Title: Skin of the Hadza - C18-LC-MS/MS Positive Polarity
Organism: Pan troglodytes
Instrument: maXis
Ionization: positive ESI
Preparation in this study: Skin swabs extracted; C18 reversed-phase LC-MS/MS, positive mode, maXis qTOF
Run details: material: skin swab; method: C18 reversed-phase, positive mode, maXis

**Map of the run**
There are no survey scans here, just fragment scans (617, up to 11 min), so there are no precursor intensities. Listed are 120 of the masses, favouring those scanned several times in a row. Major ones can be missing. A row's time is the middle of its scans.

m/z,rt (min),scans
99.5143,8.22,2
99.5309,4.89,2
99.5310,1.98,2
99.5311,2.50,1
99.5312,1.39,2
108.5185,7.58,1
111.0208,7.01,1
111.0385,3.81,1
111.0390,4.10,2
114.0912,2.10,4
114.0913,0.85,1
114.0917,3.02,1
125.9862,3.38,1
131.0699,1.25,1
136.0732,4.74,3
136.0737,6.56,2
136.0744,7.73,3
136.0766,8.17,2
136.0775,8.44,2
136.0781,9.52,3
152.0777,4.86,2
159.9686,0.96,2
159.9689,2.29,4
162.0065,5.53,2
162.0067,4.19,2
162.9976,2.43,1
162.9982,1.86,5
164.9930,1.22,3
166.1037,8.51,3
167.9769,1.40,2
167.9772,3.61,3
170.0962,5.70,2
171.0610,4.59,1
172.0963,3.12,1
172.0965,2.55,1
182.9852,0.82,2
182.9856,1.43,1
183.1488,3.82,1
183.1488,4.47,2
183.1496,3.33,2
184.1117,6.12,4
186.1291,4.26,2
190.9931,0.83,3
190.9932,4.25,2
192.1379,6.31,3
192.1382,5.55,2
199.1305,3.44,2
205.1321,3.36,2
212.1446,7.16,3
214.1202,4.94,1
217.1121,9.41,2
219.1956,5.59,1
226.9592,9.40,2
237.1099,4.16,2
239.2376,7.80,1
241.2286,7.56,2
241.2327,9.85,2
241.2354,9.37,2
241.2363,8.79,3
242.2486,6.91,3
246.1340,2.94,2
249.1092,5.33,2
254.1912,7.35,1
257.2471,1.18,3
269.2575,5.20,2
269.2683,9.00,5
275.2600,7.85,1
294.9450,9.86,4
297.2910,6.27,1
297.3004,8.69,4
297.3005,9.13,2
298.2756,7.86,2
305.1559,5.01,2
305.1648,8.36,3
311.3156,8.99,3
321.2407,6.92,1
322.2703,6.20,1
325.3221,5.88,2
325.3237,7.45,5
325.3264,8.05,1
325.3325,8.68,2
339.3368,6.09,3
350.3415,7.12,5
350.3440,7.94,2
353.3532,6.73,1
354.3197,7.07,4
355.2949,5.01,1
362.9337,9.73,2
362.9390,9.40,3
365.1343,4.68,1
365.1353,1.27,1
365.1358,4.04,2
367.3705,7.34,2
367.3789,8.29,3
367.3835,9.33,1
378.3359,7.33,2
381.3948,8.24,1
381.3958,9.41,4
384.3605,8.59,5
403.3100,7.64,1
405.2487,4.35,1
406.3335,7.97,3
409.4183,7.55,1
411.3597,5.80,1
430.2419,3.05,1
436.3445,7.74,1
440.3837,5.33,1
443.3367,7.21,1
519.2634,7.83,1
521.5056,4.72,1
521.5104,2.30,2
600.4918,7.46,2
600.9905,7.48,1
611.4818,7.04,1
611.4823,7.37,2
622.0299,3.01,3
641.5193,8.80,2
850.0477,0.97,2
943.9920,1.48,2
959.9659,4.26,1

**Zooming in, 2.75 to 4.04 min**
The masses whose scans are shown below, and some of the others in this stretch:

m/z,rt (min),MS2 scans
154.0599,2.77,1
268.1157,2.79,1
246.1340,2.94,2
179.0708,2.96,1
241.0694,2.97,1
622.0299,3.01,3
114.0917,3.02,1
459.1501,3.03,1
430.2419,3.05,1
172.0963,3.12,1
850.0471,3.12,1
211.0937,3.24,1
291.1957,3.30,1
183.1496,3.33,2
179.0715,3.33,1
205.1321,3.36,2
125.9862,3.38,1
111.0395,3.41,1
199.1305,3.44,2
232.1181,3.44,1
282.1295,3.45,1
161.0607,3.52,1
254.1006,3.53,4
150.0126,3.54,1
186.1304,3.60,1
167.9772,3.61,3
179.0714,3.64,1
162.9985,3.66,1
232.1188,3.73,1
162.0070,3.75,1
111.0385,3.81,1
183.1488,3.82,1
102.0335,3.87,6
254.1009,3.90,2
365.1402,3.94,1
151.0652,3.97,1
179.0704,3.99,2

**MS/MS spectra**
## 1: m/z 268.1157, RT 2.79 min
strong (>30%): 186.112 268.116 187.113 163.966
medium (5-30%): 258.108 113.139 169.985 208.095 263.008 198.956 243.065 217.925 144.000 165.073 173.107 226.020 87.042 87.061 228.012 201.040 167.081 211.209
Mass differences fit C2H4O2 to 208.095. Tentative composition C11H19NNaO5+. This ion alone may not settle the call. Some main peaks are unassigned, so the spectrum may be mixed.

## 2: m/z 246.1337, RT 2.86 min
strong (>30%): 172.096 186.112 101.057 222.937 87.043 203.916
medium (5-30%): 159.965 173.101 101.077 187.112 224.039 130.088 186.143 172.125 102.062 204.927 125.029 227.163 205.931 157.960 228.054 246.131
Mass differences fit C2H4O2 to 186.112. Tentative composition C11H20NO5+. Some main peaks are unassigned, so the spectrum may be mixed.

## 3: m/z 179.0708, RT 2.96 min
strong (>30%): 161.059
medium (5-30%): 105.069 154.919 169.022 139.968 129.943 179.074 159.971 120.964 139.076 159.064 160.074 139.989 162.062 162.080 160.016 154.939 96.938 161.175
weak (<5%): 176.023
Mass differences fit H2O to 161.059. Ion C10H11O3+, likely [M+H]+ of C10H10O3; structure open. Some main peaks are unassigned, so the spectrum may be mixed.

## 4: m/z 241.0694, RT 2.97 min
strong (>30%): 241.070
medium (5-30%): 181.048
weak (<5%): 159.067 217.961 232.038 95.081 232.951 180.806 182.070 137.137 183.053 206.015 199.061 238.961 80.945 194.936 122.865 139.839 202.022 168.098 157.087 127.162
Mass differences fit C2H4O2 to 181.048. [M+Na]+ of C9H14O6; best candidate, uncertain: triacetin, CC(=O)OCC(COC(C)=O)OC(C)=O.

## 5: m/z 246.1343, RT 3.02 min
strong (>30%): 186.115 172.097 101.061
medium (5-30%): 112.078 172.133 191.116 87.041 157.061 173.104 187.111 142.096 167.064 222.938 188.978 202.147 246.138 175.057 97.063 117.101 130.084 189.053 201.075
Mass differences fit C2H7N to 201.075, C2H2O3 to 172.133. Ion C11H20NO5+, likely [M+H]+ of C11H19NO5; structure open.

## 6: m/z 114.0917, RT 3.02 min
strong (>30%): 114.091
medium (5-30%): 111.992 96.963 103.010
Tentative composition C6H12NO+.

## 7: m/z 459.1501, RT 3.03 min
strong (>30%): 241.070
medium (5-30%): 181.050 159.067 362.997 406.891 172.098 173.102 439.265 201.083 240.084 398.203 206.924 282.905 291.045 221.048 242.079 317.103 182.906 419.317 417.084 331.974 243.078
Elutes with scan 4, and together they fit one molecule, C9H14O6, as [M+Na]+ there and [2M+Na]+ here. That would make the ion C18H28NaO12+.

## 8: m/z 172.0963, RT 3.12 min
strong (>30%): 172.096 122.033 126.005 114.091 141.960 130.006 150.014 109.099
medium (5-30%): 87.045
Tentative composition C8H14NO3+. May be an in-source fragment.

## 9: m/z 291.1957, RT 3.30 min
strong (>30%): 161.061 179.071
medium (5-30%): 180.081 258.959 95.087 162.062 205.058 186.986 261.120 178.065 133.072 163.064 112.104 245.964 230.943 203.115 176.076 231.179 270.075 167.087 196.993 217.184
[M+H]+ of C18H26O3; a weak lead is Octinoxate, CCCCC(CC)COC(=O)C=Cc1ccc(OC)cc1 or something close to it. Some main peaks are unassigned, so the spectrum may be mixed.

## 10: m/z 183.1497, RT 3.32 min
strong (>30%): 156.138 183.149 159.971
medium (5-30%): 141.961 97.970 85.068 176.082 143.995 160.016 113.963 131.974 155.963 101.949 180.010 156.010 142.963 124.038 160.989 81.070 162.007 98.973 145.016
Mass differences fit HCN to 156.138. Ion C10H19N2O+, likely [M+H]+ of C10H18N2O; structure open. Some main peaks are unassigned, so the spectrum may be mixed.

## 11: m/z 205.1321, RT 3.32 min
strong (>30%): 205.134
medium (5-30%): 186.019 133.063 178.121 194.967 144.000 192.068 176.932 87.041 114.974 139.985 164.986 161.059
Appears at about the same time as scan 10, and the two masses fit one molecule, C10H18N2O, as [M+H]+ there and [M+Na]+ here. That would make the ion C10H18N2NaO+.

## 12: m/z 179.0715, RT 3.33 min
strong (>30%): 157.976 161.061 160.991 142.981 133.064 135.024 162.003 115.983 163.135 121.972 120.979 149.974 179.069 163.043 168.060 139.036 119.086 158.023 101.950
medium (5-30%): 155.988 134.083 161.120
Mass differences fit H2O to 161.061. Composition C10H11O3+; not identified further. A better scan would help confirm this. Some main peaks are unassigned, so the spectrum may be mixed.

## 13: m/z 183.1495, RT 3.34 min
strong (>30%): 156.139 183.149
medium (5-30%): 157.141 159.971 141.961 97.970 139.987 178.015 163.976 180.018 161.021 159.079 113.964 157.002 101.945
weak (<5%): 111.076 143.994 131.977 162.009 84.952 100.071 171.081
Mass differences fit HCN to 156.139. Ion C10H19N2O+, likely [M+H]+ of C10H18N2O; structure open. A better scan would help confirm this.

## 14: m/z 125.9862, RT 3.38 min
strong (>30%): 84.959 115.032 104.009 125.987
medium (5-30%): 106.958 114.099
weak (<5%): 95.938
Reads as calcium adduct ion (CaC3H4NO2+). A better scan would help confirm this.

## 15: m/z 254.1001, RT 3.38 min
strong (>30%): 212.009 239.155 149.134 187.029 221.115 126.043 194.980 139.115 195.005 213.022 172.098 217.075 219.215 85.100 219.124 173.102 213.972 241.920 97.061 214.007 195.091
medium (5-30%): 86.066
Small ions: 85.100 C6H13+. No confident formula. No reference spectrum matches.

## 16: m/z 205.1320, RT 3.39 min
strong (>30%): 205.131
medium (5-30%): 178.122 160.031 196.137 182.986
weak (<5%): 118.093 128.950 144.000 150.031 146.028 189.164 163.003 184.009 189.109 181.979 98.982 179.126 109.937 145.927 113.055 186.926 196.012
Appears at about the same time as scan 10, and the two masses fit one molecule, C10H18N2O, as [M+H]+ there and [M+Na]+ here. That would make the ion C10H18N2NaO+.

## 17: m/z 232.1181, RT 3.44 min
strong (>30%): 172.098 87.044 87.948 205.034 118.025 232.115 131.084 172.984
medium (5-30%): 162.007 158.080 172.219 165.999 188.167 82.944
Mass differences fit C2H4O2 to 172.098. Tentative composition C10H18NO5+. A better scan would help confirm this.

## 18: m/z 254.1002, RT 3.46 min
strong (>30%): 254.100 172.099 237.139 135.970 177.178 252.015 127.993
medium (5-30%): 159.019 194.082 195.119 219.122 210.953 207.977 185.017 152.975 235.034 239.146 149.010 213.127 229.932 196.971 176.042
Tentative composition C10H17NNaO5+. This ion alone may not settle the call. Some main peaks are unassigned, so the spectrum may be mixed.

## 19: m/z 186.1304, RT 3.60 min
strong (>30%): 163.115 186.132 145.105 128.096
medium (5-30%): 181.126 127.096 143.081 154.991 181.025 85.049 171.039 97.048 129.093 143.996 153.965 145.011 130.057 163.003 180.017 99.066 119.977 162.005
No confident formula. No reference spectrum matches.

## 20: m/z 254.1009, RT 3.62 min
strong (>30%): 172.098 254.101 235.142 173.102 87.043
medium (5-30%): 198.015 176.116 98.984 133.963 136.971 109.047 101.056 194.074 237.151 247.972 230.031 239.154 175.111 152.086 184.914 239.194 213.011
Tentative composition C10H17NNaO5+. This ion alone may not settle the call. Some main peaks are unassigned, so the spectrum may be mixed.

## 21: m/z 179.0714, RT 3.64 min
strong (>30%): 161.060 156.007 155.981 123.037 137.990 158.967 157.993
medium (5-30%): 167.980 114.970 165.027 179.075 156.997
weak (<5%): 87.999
Mass differences fit H2O to 161.060. Tentative composition C10H11O3+. Some main peaks are unassigned, so the spectrum may be mixed.

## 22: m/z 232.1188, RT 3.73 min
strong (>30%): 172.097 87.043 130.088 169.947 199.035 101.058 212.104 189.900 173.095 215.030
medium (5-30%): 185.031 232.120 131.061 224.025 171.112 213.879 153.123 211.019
Mass differences fit C2H4O2 to 172.097. Tentative composition C10H18NO5+. Some main peaks are unassigned, so the spectrum may be mixed.

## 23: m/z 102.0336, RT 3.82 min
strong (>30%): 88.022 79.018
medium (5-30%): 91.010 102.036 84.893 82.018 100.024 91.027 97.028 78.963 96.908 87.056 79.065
No confident formula. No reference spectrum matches.

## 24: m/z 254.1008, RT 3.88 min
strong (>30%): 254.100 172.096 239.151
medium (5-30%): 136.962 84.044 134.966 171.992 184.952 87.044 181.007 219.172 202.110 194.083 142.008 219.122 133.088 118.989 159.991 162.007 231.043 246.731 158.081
Tentative composition C10H17NNaO5+. This ion alone may not settle the call. Some main peaks are unassigned, so the spectrum may be mixed.

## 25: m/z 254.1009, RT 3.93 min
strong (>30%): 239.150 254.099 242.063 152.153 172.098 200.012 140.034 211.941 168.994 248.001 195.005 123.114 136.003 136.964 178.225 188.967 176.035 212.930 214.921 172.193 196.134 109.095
Tentative composition C10H17NNaO5+. This ion alone may not settle the call. Some main peaks are unassigned, so the spectrum may be mixed.

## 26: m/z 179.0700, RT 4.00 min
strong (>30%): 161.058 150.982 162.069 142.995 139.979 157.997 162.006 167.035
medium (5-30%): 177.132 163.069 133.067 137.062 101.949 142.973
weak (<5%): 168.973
Tentative composition C10H11O3+. Some main peaks are unassigned, so the spectrum may be mixed.

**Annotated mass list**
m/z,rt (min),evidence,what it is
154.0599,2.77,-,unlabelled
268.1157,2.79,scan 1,tentatively C11H19NNaO5+ (the spectrum may be mixed)
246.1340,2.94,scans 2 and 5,probably C11H19NO5 [M+H]+
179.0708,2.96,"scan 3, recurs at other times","probably C10H10O3 [M+H]+ (the spectrum may be mixed) (perhaps background, or a peak's tail)"
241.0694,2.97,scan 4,"tentatively triacetin, C9H14O6 [M+Na]+"
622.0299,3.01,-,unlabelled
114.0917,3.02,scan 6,tentatively C6H12NO+
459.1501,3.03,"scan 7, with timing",probably [2M+Na]+ of the molecule that gives 241.0694 (tentatively triacetin)
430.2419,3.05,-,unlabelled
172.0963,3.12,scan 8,tentatively C8H14NO3+
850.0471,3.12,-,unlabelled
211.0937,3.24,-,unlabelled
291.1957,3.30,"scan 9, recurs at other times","tentatively Octinoxate or an isomer, C18H26O3 [M+H]+ (the spectrum may be mixed), usually a lab contaminant (perhaps background, or a peak's tail)"
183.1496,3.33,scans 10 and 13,probably C10H18N2O [M+H]+ (the spectrum may be mixed)
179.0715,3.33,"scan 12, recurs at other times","probably C10H11O3+ (the spectrum may be mixed) (perhaps background, or a peak's tail)"
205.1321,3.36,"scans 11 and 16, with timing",probably [M+Na]+ of the molecule that gives 183.1496 (C10H18N2O)
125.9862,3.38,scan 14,probably a calcium adduct ion
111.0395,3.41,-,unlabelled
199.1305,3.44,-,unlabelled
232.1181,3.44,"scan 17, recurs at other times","tentatively C10H18NO5+ (perhaps background, or a peak's tail)"
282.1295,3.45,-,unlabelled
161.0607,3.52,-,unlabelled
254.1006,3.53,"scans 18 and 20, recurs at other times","tentatively C10H17NNaO5+ (the spectrum may be mixed) (perhaps background, or a peak's tail)"
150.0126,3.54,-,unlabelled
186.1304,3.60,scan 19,unlabelled
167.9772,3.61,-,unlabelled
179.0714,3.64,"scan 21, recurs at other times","tentatively C10H11O3+ (the spectrum may be mixed) (perhaps background, or a peak's tail)"
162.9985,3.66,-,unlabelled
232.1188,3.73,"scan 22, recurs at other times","tentatively C10H18NO5+ (the spectrum may be mixed) (perhaps background, or a peak's tail)"
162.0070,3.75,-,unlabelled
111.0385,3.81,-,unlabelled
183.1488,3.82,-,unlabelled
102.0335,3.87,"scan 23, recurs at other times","unlabelled (perhaps background, or a peak's tail)"
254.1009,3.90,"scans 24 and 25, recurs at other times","tentatively C10H17NNaO5+ (the spectrum may be mixed) (perhaps background, or a peak's tail)"
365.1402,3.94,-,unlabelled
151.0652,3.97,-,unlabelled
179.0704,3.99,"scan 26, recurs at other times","tentatively C10H11O3+ (the spectrum may be mixed) (perhaps background, or a peak's tail)"

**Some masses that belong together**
- At 2.97 min, 2 masses probably come from one molecule, tentatively triacetin (C9H14O6): 241.0694 [M+Na]+ and 459.1501 [2M+Na]+.
- At 3.33 min, 2 masses probably come from one molecule, C10H18N2O: 183.1496 [M+H]+ and 205.1321 [M+Na]+.